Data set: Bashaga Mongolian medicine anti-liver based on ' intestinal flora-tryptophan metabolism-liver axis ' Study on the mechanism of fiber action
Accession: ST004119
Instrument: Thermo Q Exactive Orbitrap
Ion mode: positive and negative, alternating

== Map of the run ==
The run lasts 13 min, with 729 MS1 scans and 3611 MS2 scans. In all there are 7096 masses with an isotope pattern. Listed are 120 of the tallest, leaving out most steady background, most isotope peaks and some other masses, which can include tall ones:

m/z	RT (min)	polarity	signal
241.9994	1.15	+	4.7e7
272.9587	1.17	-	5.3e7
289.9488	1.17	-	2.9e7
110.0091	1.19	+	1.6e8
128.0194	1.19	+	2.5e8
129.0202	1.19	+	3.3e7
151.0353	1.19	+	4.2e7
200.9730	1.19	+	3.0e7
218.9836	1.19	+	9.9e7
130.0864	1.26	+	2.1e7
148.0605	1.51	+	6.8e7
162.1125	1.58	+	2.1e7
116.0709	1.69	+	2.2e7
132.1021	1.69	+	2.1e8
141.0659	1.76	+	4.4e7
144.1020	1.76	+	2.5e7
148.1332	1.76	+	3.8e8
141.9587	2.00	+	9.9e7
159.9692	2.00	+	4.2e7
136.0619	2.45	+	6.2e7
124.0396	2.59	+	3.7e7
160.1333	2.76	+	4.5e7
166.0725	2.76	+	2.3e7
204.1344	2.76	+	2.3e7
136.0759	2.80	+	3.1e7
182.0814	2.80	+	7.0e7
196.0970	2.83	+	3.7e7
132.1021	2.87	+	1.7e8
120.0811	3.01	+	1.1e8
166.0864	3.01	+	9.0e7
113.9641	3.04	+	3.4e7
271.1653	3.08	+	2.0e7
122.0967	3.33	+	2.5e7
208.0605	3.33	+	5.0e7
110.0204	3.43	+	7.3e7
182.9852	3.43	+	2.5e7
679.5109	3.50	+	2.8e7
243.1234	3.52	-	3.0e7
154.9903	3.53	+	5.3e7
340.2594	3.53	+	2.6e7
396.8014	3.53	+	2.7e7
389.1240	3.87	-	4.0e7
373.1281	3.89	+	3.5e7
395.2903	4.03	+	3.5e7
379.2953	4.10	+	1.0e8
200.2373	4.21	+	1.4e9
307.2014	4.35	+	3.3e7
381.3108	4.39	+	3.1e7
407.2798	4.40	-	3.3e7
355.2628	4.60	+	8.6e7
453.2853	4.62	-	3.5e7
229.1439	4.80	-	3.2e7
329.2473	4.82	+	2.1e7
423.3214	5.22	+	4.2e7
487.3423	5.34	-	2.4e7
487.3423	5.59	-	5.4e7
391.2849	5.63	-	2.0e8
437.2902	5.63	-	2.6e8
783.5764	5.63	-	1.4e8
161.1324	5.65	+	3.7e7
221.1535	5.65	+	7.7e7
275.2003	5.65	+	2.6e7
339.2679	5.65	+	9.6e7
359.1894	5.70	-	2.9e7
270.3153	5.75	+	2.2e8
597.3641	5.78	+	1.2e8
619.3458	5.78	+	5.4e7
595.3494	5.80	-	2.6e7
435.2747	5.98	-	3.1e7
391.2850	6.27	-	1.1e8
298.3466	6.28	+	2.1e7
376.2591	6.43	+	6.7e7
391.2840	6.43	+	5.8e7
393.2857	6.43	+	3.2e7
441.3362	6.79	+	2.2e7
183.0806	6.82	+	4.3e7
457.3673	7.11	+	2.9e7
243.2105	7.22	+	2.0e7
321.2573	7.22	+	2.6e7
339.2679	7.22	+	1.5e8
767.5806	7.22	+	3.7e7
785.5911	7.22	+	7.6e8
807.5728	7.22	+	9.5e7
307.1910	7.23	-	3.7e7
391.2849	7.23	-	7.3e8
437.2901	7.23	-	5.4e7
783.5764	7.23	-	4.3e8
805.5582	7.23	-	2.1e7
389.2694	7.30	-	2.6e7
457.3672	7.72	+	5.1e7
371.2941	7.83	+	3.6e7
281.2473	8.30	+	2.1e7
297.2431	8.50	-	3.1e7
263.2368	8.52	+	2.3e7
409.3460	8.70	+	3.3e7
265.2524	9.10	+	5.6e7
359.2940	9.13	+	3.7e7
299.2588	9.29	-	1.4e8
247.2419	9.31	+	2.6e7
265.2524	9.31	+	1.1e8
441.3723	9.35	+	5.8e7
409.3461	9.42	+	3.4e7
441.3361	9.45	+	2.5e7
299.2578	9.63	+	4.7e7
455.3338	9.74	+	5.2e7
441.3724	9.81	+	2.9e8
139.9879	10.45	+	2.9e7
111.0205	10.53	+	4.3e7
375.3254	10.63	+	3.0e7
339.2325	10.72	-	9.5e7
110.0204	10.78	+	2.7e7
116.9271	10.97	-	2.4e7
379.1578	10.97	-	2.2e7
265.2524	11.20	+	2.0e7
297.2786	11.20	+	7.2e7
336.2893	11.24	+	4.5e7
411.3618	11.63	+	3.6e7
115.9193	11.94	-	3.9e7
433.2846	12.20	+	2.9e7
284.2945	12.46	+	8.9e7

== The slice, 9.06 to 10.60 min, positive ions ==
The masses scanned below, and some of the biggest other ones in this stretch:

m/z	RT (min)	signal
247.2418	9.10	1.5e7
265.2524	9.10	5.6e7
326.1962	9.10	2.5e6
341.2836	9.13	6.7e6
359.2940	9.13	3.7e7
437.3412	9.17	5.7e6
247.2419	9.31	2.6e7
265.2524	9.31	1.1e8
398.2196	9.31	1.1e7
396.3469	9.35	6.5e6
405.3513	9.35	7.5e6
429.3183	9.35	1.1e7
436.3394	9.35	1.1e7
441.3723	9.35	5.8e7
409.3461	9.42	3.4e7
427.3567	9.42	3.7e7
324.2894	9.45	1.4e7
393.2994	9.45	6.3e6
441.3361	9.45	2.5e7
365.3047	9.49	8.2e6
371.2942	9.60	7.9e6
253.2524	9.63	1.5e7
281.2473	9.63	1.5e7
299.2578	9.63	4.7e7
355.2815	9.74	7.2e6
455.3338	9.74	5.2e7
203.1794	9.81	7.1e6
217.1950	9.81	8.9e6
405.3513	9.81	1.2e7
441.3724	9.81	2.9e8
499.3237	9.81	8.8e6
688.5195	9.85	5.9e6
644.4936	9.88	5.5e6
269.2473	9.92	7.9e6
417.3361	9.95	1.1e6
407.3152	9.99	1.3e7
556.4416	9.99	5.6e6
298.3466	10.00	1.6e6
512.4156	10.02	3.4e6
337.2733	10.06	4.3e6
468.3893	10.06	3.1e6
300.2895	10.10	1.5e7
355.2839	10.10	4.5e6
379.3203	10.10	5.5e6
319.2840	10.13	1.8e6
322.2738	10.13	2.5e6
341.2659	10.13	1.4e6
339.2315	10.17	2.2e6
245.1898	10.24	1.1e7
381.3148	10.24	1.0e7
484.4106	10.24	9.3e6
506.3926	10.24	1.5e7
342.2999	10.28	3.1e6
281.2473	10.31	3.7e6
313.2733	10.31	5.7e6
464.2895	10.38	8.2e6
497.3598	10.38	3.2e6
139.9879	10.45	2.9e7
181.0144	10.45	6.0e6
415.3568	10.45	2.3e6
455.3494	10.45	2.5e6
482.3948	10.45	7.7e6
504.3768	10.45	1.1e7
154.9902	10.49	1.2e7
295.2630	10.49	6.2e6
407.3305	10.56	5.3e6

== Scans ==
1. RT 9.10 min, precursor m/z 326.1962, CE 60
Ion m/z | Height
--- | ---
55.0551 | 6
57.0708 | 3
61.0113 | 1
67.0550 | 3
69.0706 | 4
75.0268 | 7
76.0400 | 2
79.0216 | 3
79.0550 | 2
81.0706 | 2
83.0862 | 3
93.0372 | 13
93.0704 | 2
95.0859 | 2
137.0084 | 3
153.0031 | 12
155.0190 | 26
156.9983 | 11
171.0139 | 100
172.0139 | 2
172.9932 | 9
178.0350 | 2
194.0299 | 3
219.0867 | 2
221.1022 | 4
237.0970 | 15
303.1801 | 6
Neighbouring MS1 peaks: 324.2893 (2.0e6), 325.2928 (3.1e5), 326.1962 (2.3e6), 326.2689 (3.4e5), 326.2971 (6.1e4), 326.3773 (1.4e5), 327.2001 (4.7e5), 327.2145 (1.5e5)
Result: Ion formula probably C17H28NO5+. This spectrum alone may not be enough to confirm it. Some main peaks are unassigned, so the spectrum may be mixed.

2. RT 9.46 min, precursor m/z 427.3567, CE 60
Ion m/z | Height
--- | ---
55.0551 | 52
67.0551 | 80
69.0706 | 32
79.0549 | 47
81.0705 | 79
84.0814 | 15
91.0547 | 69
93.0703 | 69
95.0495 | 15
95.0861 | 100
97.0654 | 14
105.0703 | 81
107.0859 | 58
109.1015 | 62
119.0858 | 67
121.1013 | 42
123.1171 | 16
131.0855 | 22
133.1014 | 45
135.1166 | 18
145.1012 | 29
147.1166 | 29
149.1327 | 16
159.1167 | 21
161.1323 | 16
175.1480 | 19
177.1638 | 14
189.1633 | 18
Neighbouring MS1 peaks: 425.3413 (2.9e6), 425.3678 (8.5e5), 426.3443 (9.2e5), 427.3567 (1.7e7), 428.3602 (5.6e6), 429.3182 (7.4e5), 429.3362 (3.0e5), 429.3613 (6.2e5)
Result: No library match. No confident formula. By mass alone: 149.1327 C11H17+, 133.1014 C10H13+, 123.1171 C9H15+, 121.1013 C9H13+, 119.0858 C9H11+, 109.1015 C8H13+, 107.0859 C8H11+, 105.0703 C8H9+, 97.0654 C6H9O+, 95.0861 C7H11+, 95.0495 C6H7O+, 93.0703 C7H9+, 91.0547 C7H7+, 84.0814 C5H10N+, 81.0705 C6H9+, 79.0549 C6H7+, 69.0706 C5H9+. Commonly read as 91.0547 (benzyl or tropylium), though other structures fit.

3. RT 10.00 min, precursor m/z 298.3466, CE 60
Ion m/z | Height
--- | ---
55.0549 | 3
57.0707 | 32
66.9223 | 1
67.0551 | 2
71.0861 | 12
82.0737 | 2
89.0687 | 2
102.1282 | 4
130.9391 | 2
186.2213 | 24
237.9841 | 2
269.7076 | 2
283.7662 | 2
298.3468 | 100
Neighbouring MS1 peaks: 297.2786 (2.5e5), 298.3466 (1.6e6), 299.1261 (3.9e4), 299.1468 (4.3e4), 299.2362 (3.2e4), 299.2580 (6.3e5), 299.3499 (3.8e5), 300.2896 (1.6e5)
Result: Composition C20H44N+; not identified further. Class: Organonitrogen compounds. A better scan would help confirm this.
Peaks:
- m/z 55.0549 C4H7+
- m/z 57.0707 C4H9+
- m/z 71.0861 C5H11+
- m/z 102.1282 C6H16N+
- m/z 298.3468 precursor

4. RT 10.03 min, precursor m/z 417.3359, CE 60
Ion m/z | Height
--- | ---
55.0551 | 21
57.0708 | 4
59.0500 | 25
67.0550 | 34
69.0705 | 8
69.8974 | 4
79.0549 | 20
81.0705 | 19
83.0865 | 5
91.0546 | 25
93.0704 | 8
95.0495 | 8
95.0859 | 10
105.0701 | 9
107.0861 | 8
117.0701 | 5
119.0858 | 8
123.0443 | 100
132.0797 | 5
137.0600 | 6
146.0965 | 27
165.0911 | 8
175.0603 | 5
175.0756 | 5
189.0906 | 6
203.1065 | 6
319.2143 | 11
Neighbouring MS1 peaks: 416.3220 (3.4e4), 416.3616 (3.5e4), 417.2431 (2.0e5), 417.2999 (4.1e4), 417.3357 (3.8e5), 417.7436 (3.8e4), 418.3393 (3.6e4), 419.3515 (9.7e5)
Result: Likely formula C27H44O3 ([M+H]+, ion C27H45O3+).
Peaks:
- m/z 55.0551 C4H7+
- m/z 57.0708 C4H9+
- m/z 59.0500 C3H7O+
- m/z 67.0550 C5H7+
- m/z 69.0705 C5H9+
- m/z 79.0549 C6H7+
- m/z 81.0705 C6H9+
- m/z 83.0865 C6H11+
- m/z 91.0546 C7H7+
- m/z 93.0704 C7H9+
- m/z 95.0495 C6H7O+
- m/z 95.0859 C7H11+
- m/z 105.0701 C8H9+
- m/z 107.0861 C8H11+
- m/z 117.0701 C9H9+
- m/z 119.0858 C9H11+
- m/z 123.0443 C7H7O2+
- m/z 137.0600 C8H9O2+
- m/z 165.0911 C10H13O2+
- m/z 175.0756 C11H11O2+

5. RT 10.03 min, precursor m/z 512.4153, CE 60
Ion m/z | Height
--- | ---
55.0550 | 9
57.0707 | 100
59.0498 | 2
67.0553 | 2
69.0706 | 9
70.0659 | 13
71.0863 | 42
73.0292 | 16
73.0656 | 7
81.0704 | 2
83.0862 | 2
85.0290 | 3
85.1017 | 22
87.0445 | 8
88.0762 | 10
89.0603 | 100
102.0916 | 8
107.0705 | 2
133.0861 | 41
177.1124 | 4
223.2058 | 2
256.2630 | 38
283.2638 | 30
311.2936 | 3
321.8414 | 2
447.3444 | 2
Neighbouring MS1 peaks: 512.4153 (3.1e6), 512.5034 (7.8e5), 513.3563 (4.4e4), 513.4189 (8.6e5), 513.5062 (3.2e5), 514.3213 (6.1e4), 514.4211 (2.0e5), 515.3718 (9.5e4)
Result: [M+NH4]+ of C26H54O8; a weak lead is Dodecylheptaglycol, CCCCCCCCCCCCOCCOCCOCCOCCOCCOCCOCCO or something close to it.
Peaks:
- m/z 55.0550 C4H7+
- m/z 57.0707 C4H9+
- m/z 69.0706 C5H9+
- m/z 71.0863 C5H11+
- m/z 73.0292 C3H5O2+
- m/z 73.0656 C4H9O+
- m/z 85.1017 C6H13+
- m/z 87.0445 C4H7O2+
- m/z 89.0603 C4H9O2+
- m/z 133.0861 C6H13O3+
- m/z 177.1124 C8H17O4+

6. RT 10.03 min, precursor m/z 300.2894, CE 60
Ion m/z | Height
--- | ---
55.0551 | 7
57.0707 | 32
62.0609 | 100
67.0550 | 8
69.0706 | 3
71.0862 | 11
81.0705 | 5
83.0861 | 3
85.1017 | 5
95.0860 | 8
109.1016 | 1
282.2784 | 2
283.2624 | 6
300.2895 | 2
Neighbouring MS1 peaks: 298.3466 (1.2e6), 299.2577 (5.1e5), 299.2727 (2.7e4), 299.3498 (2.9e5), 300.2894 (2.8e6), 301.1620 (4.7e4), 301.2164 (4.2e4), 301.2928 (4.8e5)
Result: Likely Palmitoylethanolamide, CCCCCCCCCCCCCCCC(=O)NCCO or a close isomer (C18H37NO2, [M+H]+).
Peaks:
- m/z 55.0551 C4H7+
- m/z 57.0707 C4H9+
- m/z 62.0609 C2H8NO+
- m/z 67.0550 C5H7+
- m/z 71.0862 C5H11+
- m/z 81.0705 C6H9+
- m/z 85.1017 C6H13+
- m/z 95.0860 C7H11+
- m/z 300.2895 precursor

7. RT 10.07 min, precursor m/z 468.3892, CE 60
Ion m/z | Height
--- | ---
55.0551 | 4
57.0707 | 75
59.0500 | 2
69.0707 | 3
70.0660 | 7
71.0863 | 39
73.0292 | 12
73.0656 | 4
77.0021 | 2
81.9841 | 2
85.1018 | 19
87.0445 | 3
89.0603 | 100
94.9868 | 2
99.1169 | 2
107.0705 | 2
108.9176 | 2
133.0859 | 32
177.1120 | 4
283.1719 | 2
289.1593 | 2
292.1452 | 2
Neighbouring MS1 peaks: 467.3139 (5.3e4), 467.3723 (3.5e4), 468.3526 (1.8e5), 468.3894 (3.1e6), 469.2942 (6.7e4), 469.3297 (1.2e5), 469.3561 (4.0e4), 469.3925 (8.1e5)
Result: [M+NH4]+ of C24H50O7; a weak lead is Hexaethylene glycol monododecyl ether, CCCCCCCCCCCCOCCOCCOCCOCCOCCOCCO or something close to it.
Peaks:
- m/z 57.0707 C4H9+
- m/z 71.0863 C5H11+
- m/z 73.0292 C3H5O2+
- m/z 85.1018 C6H13+

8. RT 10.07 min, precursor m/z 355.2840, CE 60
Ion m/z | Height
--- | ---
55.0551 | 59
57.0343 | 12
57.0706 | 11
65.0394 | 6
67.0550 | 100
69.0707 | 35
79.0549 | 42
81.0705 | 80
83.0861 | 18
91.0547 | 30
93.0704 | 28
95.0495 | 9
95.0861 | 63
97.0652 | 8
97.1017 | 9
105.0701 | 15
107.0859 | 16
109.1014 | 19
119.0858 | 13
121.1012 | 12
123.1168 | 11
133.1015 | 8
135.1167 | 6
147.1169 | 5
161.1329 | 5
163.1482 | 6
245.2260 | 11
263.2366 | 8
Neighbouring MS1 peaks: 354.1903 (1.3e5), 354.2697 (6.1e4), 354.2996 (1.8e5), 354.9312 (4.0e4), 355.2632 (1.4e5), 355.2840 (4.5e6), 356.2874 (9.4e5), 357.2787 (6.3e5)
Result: Likely formula C21H38O4 ([M+H]+, ion C21H39O4+).
Peaks:
- m/z 55.0551 C4H7+
- m/z 57.0343 C3H5O+
- m/z 57.0706 C4H9+
- m/z 65.0394 C5H5+
- m/z 67.0550 C5H7+
- m/z 69.0707 C5H9+
- m/z 79.0549 C6H7+
- m/z 81.0705 C6H9+
- m/z 83.0861 C6H11+
- m/z 91.0547 C7H7+
- m/z 93.0704 C7H9+
- m/z 95.0495 C6H7O+
- m/z 95.0861 C7H11+
- m/z 97.0652 C6H9O+
- m/z 97.1017 C7H13+
- m/z 105.0701 C8H9+
- m/z 107.0859 C8H11+
- m/z 109.1014 C8H13+
- m/z 119.0858 C9H11+
- m/z 121.1012 C9H13+
- m/z 123.1168 C9H15+
- m/z 133.1015 C10H13+
- m/z 135.1167 C10H15+
- m/z 147.1169 C11H15+
- m/z 161.1329 C12H17+
- m/z 163.1482 C12H19+

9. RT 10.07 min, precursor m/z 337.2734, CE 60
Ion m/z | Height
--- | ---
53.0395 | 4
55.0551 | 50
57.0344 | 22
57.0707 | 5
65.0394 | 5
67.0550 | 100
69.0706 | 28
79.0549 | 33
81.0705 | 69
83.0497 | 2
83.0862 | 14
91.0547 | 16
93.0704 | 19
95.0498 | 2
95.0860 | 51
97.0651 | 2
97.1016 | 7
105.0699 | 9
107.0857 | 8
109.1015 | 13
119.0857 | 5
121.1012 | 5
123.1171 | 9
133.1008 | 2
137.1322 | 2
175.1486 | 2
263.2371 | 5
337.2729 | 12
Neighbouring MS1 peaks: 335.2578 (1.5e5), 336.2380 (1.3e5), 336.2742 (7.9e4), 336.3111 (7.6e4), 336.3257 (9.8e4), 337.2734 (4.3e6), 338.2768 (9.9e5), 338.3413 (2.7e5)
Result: Comes out with scan 8, and together they fit one molecule, C21H38O4, as [M+H]+ there and [M+H-H2O]+ here. Probably MG 18:2, C21H38O4, as [M+H-H2O]+.
Peaks:
- m/z 53.0395 C4H5+
- m/z 55.0551 C4H7+
- m/z 57.0344 C3H5O+
- m/z 57.0707 C4H9+
- m/z 65.0394 C5H5+
- m/z 67.0550 C5H7+
- m/z 69.0706 C5H9+
- m/z 79.0549 C6H7+
- m/z 81.0705 C6H9+
- m/z 83.0862 C6H11+
- m/z 91.0547 C7H7+
- m/z 93.0704 C7H9+
- m/z 95.0860 C7H11+
- m/z 97.1016 C7H13+
- m/z 105.0699 C8H9+
- m/z 107.0857 C8H11+
- m/z 109.1015 C8H13+
- m/z 119.0857 C9H11+
- m/z 121.1012 C9H13+
- m/z 123.1171 C9H15+
- m/z 263.2371 C18H31O+
- m/z 337.2729 precursor

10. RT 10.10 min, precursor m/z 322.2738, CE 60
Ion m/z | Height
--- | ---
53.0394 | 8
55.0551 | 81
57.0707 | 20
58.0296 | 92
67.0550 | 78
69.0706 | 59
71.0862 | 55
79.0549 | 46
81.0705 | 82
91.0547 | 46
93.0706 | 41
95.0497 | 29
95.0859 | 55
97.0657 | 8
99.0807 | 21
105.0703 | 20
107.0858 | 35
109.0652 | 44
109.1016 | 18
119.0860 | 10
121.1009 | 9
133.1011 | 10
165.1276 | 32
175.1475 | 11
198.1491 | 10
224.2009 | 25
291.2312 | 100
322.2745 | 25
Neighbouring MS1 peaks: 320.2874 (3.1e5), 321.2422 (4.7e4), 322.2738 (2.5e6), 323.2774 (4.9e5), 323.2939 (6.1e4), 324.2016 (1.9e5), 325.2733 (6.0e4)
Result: Likely formula C20H35NO2 ([M+H]+, ion C20H36NO2+).
Chance of each structure for C20H35NO2 [M+H]+:
- CCCCCc1cc(C)c(CCCCCCCCC(=O)NC)o1 (in silico), p=11%
- none of these, p=89%
Peaks:
- m/z 53.0394 C4H5+
- m/z 55.0551 C4H7+
- m/z 57.0707 C4H9+
- m/z 58.0296 C2H4NO+
- m/z 67.0550 C5H7+
- m/z 69.0706 C5H9+
- m/z 71.0862 C5H11+
- m/z 79.0549 C6H7+
- m/z 81.0705 C6H9+
- m/z 91.0547 C7H7+
- m/z 93.0706 C7H9+
- m/z 95.0497 C6H7O+
- m/z 95.0859 C7H11+
- m/z 97.0657 C6H9O+
- m/z 99.0807 C6H11O+
- m/z 105.0703 C8H9+
- m/z 107.0858 C8H11+
- m/z 109.0652 C7H9O+
- m/z 109.1016 C8H13+
- m/z 119.0860 C9H11+
- m/z 121.1009 C9H13+
- m/z 133.1011 C10H13+
- m/z 165.1276 C11H17O+
- m/z 198.1491 C11H20NO2+
- m/z 224.2009 C14H26NO+
- m/z 322.2745 precursor

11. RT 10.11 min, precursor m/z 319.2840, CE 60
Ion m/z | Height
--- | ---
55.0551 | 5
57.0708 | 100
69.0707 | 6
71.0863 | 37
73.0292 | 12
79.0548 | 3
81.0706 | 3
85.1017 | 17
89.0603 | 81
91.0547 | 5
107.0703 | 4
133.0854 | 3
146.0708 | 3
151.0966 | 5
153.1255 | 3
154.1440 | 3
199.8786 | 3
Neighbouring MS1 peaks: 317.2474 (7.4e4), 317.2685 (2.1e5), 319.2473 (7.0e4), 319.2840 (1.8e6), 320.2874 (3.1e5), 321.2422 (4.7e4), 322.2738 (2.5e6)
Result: Neutral formula C18H38O4 ([M+H]+); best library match Triethylene Glycol Monododecyl Ether, SMILES CCCCCCCCCCCCOCCOCCOCCO. Branching and double-bond position are not determined by this spectrum.
Peaks:
- m/z 57.0708 C4H9+
- m/z 69.0707 C5H9+
- m/z 71.0863 C5H11+
- m/z 85.1017 C6H13+
- m/z 151.0966 C6H15O4+

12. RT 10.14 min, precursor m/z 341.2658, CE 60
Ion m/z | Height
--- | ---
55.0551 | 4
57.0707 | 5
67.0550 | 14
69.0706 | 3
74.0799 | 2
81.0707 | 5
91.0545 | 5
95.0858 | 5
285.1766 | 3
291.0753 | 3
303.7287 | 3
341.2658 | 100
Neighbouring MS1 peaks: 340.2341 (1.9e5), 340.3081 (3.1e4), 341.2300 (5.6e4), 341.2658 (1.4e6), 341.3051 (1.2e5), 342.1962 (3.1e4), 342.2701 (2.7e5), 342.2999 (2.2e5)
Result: Elutes with scan 11, and together they fit one molecule, C18H38O4, as [M+H]+ there and [M+Na]+ here. Likely Triethylene Glycol Monododecyl Ether, CCCCCCCCCCCCOCCOCCOCCO or a close isomer (C18H38O4, [M+Na]+). Another ion of the same compound would help confirm this.
Peaks:
- m/z 55.0551 C4H7+
- m/z 57.0707 C4H9+
- m/z 67.0550 C5H7+
- m/z 69.0706 C5H9+
- m/z 81.0707 C6H9+
- m/z 91.0545 C7H7+
- m/z 95.0858 C7H11+
- m/z 341.2658 precursor

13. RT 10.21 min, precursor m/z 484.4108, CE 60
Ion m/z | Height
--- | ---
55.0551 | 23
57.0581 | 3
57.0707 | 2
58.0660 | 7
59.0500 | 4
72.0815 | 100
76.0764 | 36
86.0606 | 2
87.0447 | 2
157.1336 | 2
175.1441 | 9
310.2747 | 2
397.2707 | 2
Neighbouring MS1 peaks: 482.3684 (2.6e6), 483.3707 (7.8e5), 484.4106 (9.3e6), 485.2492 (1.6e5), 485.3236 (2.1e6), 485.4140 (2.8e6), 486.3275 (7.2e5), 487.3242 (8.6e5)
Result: Ion formula probably C27H54N3O4+. Another ion of the same compound would help confirm this.
Peaks:
- m/z 55.0551 C4H7+
- m/z 58.0660 C3H8N+
- m/z 59.0500 C3H7O+
- m/z 72.0815 C4H10N+
- m/z 76.0764 C3H10NO+
- m/z 175.1441 C8H19N2O2+

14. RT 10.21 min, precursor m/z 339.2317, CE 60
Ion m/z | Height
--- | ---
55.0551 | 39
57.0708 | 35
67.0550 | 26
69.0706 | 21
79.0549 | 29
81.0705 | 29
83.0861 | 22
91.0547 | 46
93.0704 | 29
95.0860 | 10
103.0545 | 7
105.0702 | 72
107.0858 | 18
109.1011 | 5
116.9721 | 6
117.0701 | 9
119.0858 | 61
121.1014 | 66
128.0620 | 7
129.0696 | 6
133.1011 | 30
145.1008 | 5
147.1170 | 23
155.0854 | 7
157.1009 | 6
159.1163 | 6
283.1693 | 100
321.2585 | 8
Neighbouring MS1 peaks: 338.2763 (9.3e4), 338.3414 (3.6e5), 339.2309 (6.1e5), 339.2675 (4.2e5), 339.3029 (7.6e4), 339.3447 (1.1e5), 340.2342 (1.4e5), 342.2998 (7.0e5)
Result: Ion formula probably C23H31O2+. This spectrum alone may not be enough to confirm it.
Peaks:
- m/z 55.0551 C4H7+
- m/z 57.0708 C4H9+
- m/z 67.0550 C5H7+
- m/z 69.0706 C5H9+
- m/z 79.0549 C6H7+
- m/z 81.0705 C6H9+
- m/z 83.0861 C6H11+
- m/z 91.0547 C7H7+
- m/z 93.0704 C7H9+
- m/z 95.0860 C7H11+
- m/z 103.0545 C8H7+
- m/z 105.0702 C8H9+
- m/z 107.0858 C8H11+
- m/z 109.1011 C8H13+
- m/z 117.0701 C9H9+
- m/z 119.0858 C9H11+
- m/z 121.1014 C9H13+
- m/z 129.0696 C10H9+
- m/z 133.1011 C10H13+
- m/z 147.1170 C11H15+
- m/z 155.0854 C12H11+
- m/z 157.1009 C12H13+

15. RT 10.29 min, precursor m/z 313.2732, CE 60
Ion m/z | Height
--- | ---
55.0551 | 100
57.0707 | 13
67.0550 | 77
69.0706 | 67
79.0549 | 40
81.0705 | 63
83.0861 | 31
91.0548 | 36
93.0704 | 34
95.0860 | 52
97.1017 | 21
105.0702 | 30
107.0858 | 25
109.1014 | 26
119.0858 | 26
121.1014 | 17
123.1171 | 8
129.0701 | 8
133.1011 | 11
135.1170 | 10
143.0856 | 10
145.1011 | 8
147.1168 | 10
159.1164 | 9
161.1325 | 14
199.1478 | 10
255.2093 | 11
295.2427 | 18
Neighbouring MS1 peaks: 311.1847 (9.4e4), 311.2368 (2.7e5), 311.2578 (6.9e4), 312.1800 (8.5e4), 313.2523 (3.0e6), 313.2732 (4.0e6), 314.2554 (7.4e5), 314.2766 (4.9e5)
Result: A weak lead: FA 18:1;O methyl ester, C19H36O3, [M+H]+.
Peaks:
- m/z 55.0551 C4H7+
- m/z 57.0707 C4H9+
- m/z 67.0550 C5H7+
- m/z 69.0706 C5H9+
- m/z 79.0549 C6H7+
- m/z 81.0705 C6H9+
- m/z 83.0861 C6H11+
- m/z 91.0548 C7H7+
- m/z 93.0704 C7H9+
- m/z 95.0860 C7H11+
- m/z 97.1017 C7H13+
- m/z 105.0702 C8H9+
- m/z 107.0858 C8H11+
- m/z 109.1014 C8H13+
- m/z 119.0858 C9H11+
- m/z 121.1014 C9H13+
- m/z 123.1171 C9H15+
- m/z 133.1011 C10H13+
- m/z 135.1170 C10H15+
- m/z 145.1011 C11H13+
- m/z 147.1168 C11H15+
- m/z 161.1325 C12H17+

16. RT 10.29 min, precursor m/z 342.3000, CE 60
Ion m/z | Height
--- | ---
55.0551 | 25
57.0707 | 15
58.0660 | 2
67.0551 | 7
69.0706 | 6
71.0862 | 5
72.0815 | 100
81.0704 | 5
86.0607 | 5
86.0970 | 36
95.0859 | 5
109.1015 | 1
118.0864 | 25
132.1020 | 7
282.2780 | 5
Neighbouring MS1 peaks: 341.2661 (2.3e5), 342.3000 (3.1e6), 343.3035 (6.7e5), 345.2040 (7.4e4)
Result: [M+H]+ of C20H39NO3; a weak lead is 2-(pentadecanoylamino)pentanoic acid, CCCCCCCCCCCCCCC(=O)NC(CCC)C(=O)O or something close to it.
Peaks:
- m/z 55.0551 C4H7+
- m/z 57.0707 C4H9+
- m/z 67.0551 C5H7+
- m/z 69.0706 C5H9+
- m/z 71.0862 C5H11+
- m/z 72.0815 C4H10N+
- m/z 81.0704 C6H9+
- m/z 86.0607 C4H8NO+
- m/z 86.0970 C5H12N+
- m/z 95.0859 C7H11+
- m/z 118.0864 C5H12NO2+
- m/z 132.1020 C6H14NO2+

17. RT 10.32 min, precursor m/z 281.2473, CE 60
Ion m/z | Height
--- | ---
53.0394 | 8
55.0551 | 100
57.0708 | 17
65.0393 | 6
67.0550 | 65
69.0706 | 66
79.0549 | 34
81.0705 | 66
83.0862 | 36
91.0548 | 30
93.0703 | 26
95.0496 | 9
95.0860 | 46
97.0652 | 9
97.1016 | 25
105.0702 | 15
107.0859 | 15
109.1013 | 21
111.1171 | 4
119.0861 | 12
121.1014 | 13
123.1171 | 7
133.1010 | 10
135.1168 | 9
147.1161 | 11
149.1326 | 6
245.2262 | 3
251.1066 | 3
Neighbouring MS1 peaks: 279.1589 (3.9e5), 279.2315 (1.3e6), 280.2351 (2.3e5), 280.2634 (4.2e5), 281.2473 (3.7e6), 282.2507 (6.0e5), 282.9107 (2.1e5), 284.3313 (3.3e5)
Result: Composition C18H33O2+; not identified further.
Peaks:
- m/z 53.0394 C4H5+
- m/z 55.0551 C4H7+
- m/z 57.0708 C4H9+
- m/z 65.0393 C5H5+
- m/z 67.0550 C5H7+
- m/z 69.0706 C5H9+
- m/z 79.0549 C6H7+
- m/z 81.0705 C6H9+
- m/z 83.0862 C6H11+
- m/z 91.0548 C7H7+
- m/z 93.0703 C7H9+
- m/z 95.0496 C6H7O+
- m/z 95.0860 C7H11+
- m/z 97.0652 C6H9O+
- m/z 97.1016 C7H13+
- m/z 105.0702 C8H9+
- m/z 107.0859 C8H11+
- m/z 109.1013 C8H13+
- m/z 119.0861 C9H11+
- m/z 121.1014 C9H13+
- m/z 123.1171 C9H15+
- m/z 133.1010 C10H13+
- m/z 135.1168 C10H15+
- m/z 149.1326 C11H17+

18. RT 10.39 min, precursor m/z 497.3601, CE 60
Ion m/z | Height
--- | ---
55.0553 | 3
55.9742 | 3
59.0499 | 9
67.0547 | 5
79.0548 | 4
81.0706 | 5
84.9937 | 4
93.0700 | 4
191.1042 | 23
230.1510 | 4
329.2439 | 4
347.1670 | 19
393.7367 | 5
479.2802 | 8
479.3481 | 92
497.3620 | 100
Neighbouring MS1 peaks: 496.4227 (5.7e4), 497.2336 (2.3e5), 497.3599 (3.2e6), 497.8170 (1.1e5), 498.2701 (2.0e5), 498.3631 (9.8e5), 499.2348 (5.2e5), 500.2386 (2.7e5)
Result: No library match. No confident formula. By mass alone: 81.0706 C6H9+, 67.0547 C5H7+.

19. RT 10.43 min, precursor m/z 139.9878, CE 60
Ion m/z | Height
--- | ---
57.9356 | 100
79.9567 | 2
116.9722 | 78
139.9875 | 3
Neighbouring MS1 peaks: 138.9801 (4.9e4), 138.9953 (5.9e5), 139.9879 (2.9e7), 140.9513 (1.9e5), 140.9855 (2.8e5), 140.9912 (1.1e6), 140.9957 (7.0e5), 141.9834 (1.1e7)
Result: Reads as inorganic or metal-containing ion. A better scan would help confirm this.

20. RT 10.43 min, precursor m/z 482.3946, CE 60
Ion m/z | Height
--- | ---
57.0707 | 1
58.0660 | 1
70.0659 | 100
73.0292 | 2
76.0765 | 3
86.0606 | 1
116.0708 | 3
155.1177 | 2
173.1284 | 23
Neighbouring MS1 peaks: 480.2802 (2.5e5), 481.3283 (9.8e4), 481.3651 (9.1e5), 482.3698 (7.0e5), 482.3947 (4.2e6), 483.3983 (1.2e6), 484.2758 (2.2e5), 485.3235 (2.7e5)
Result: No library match. Candidate ion formulas, none certain: C27H52N3O4+, score 0.66. The first would be C27H51N3O4 as [M+H]+. If C27H52N3O4+: assigned product ions: 173.1284 C8H17N2O2+, 70.0659 C4H8N+.

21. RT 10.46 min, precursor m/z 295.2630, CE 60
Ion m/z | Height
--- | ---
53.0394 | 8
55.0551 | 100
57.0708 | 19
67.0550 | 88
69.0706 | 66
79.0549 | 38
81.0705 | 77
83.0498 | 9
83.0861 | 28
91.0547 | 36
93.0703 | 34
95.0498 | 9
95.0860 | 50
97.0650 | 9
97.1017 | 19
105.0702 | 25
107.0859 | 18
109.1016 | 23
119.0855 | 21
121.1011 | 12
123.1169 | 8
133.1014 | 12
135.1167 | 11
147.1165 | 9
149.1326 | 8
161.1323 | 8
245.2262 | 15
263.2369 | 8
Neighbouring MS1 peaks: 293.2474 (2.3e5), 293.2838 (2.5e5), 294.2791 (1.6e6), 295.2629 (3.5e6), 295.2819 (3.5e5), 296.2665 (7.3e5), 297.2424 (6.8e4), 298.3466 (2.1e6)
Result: A weak lead: FA 18:1;O methyl ester, C19H36O3, [M+H-H2O]+.
Peaks:
- m/z 53.0394 C4H5+
- m/z 55.0551 C4H7+
- m/z 57.0708 C4H9+
- m/z 67.0550 C5H7+
- m/z 69.0706 C5H9+
- m/z 79.0549 C6H7+
- m/z 81.0705 C6H9+
- m/z 83.0498 C5H7O+
- m/z 83.0861 C6H11+
- m/z 91.0547 C7H7+
- m/z 93.0703 C7H9+
- m/z 95.0498 C6H7O+
- m/z 95.0860 C7H11+
- m/z 97.0650 C6H9O+
- m/z 97.1017 C7H13+
- m/z 105.0702 C8H9+
- m/z 107.0859 C8H11+
- m/z 109.1016 C8H13+
- m/z 119.0855 C9H11+
- m/z 121.1011 C9H13+
- m/z 123.1169 C9H15+
- m/z 133.1014 C10H13+
- m/z 135.1167 C10H15+
- m/z 147.1165 C11H15+
- m/z 149.1326 C11H17+
- m/z 161.1323 C12H17+

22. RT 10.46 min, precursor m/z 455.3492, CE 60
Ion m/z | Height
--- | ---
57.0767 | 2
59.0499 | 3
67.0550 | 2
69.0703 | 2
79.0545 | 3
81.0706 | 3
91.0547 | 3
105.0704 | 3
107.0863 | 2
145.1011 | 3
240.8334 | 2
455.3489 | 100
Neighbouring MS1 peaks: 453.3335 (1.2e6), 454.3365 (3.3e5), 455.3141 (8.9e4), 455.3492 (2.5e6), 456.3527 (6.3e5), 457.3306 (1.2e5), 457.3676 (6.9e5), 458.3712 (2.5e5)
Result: Ion formula probably C28H48NaO3+. May be an in-source fragment.
Peaks:
- m/z 59.0499 C3H7O+
- m/z 67.0550 C5H7+
- m/z 69.0703 C5H9+
- m/z 79.0545 C6H7+
- m/z 81.0706 C6H9+
- m/z 91.0547 C7H7+
- m/z 105.0704 C8H9+
- m/z 107.0863 C8H11+
- m/z 145.1011 C11H13+
- m/z 455.3489 precursor

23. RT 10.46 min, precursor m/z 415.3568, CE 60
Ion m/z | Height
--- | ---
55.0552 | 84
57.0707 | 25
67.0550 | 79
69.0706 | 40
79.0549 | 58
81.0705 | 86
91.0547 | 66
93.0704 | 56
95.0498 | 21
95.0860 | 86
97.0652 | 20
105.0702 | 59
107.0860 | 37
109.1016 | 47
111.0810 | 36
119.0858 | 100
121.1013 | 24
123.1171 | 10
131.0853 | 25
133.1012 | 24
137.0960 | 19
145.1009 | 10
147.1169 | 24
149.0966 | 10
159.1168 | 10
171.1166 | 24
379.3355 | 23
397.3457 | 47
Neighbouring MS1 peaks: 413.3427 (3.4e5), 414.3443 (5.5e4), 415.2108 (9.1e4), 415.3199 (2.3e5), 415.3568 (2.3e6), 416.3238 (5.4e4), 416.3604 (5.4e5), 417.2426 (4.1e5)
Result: Likely formula C28H46O2 ([M+H]+, ion C28H47O2+).
Chance of each structure for C28H46O2 [M+H]+:
- C=C1C(=C(C)C=C2CCCC3(C)C2CCC3C(C)CCCC(C)C)CC(O)CC1O, p=8%
- C=C1C(=CC=C2CCCC3(C)C2CCC3C(C)CCCC(C)C)CC(O)CC1CO, p=8%
- C=C1C(=CC=C2CCCC3(C)C2CCC3C(C)CCC(C)C(C)C)CC(O)CC1O, p=3%
- none of these, p=81%
Peaks:
- m/z 55.0552 C4H7+
- m/z 57.0707 C4H9+
- m/z 67.0550 C5H7+
- m/z 69.0706 C5H9+
- m/z 79.0549 C6H7+
- m/z 81.0705 C6H9+
- m/z 91.0547 C7H7+
- m/z 93.0704 C7H9+
- m/z 95.0498 C6H7O+
- m/z 95.0860 C7H11+
- m/z 97.0652 C6H9O+
- m/z 105.0702 C8H9+
- m/z 107.0860 C8H11+
- m/z 109.1016 C8H13+
- m/z 111.0810 C7H11O+
- m/z 119.0858 C9H11+
- m/z 121.1013 C9H13+
- m/z 123.1171 C9H15+
- m/z 131.0853 C10H11+
- m/z 133.1012 C10H13+
- m/z 137.0960 C9H13O+
- m/z 145.1009 C11H13+
- m/z 147.1169 C11H15+
- m/z 149.0966 C10H13O+
- m/z 159.1168 C12H15+
- m/z 171.1166 C13H15+

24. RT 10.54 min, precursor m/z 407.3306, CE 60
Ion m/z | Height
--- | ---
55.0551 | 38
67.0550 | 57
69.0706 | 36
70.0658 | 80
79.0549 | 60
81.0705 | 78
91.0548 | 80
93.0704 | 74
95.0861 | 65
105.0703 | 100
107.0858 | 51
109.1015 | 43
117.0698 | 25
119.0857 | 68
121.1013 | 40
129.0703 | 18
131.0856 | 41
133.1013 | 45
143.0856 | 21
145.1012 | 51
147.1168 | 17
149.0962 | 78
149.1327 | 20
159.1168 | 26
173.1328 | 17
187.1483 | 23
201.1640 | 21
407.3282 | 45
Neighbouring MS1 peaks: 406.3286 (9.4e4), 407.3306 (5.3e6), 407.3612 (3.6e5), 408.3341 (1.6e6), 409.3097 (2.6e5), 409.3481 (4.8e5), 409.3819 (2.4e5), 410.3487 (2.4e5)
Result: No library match. No confident formula. By mass alone: 173.1328 C13H17+, 149.1327 C11H17+, 133.1013 C10H13+, 131.0856 C10H11+, 129.0703 C10H9+, 121.1013 C9H13+, 119.0857 C9H11+, 109.1015 C8H13+, 107.0858 C8H11+, 105.0703 C8H9+, 95.0861 C7H11+, 93.0704 C7H9+, 91.0548 C7H7+, 81.0705 C6H9+, 79.0549 C6H7+, 70.0658 C4H8N+, 69.0706 C5H9+. Commonly read as 91.0548 (benzyl or tropylium), 70.0658 (proline immonium), though other structures fit.

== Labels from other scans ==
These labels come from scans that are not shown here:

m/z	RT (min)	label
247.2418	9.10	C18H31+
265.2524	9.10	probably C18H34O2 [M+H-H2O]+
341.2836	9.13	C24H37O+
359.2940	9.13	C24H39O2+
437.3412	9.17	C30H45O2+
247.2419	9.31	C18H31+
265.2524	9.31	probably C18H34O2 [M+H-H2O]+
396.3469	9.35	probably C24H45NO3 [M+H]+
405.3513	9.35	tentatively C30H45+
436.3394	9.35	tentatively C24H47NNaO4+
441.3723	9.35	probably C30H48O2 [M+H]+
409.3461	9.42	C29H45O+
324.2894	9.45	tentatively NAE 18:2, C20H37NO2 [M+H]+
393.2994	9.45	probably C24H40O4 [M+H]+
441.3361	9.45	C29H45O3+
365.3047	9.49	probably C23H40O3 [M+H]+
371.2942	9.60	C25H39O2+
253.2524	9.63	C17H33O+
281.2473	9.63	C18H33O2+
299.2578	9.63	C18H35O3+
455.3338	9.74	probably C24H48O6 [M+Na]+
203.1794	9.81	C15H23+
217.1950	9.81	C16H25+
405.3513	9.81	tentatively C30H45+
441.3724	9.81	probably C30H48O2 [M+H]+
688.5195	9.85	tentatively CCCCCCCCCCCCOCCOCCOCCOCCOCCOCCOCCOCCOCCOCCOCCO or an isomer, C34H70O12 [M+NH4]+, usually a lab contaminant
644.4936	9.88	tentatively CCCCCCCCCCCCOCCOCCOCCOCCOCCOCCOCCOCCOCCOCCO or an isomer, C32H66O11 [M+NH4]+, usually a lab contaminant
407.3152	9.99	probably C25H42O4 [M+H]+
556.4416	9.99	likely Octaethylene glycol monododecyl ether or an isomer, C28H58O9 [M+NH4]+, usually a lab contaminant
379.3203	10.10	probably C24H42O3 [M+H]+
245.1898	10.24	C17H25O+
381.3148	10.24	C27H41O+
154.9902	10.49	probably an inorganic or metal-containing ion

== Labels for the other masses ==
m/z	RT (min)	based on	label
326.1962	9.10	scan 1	tentatively C17H28NO5+ (the spectrum may be mixed)
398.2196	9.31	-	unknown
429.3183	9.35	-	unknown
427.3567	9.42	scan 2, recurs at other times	unknown (perhaps background, or a peak's tail)
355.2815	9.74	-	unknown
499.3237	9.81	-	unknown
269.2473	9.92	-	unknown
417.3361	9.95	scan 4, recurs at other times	probably C27H44O3 [M+H]+ (perhaps background, or a peak's tail)
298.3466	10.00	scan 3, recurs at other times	probably C20H44N+ (perhaps background, or a peak's tail)
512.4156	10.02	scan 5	tentatively Dodecylheptaglycol or an isomer, C26H54O8 [M+NH4]+, usually a lab contaminant
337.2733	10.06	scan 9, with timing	probably [M+H-H2O]+ of the molecule that gives 355.2839 (C21H38O4)
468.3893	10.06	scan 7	tentatively Hexaethylene glycol monododecyl ether or an isomer, C24H50O7 [M+NH4]+, usually a lab contaminant
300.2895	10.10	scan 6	likely Palmitoylethanolamide or an isomer, C18H37NO2 [M+H]+
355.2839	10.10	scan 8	probably C21H38O4 [M+H]+
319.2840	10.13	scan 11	putatively Triethylene Glycol Monododecyl Ether or an isomer, C18H38O4 [M+H]+, usually a lab contaminant
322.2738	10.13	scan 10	probably C20H35NO2 [M+H]+
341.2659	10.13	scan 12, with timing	probably [M+Na]+ of the molecule that gives 319.2840 (putatively Triethylene Glycol Monododecyl Ether or an isomer), usually a lab contaminant
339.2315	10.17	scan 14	tentatively C23H31O2+
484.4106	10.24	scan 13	tentatively C27H54N3O4+
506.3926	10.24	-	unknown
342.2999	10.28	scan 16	tentatively 2-(pentadecanoylamino)pentanoic acid or an isomer, C20H39NO3 [M+H]+
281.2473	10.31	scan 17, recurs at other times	C18H33O2+ (perhaps background, or a peak's tail)
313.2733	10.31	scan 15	tentatively FA 18:1;O methyl ester, C19H36O3 [M+H]+
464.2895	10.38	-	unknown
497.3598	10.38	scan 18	unknown
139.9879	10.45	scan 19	probably an inorganic or metal-containing ion
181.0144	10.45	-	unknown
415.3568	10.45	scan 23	probably C28H46O2 [M+H]+
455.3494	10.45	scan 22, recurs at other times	tentatively C28H48NaO3+ (perhaps background, or a peak's tail)
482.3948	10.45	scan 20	unknown
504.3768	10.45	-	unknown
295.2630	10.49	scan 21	tentatively FA 18:1;O methyl ester, C19H36O3 [M+H-H2O]+
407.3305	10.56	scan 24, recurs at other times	unknown (perhaps background, or a peak's tail)

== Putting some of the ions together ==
- At 10.10 min, 2 masses probably come from one molecule, C21H38O4: 355.2839 [M+H]+ and 337.2733 [M+H-H2O]+.
- At 10.13 min, 2 masses probably come from one molecule, putatively Triethylene Glycol Monododecyl Ether or an isomer (C18H38O4), usually a lab contaminant: 319.2840 [M+H]+ and 341.2659 [M+Na]+.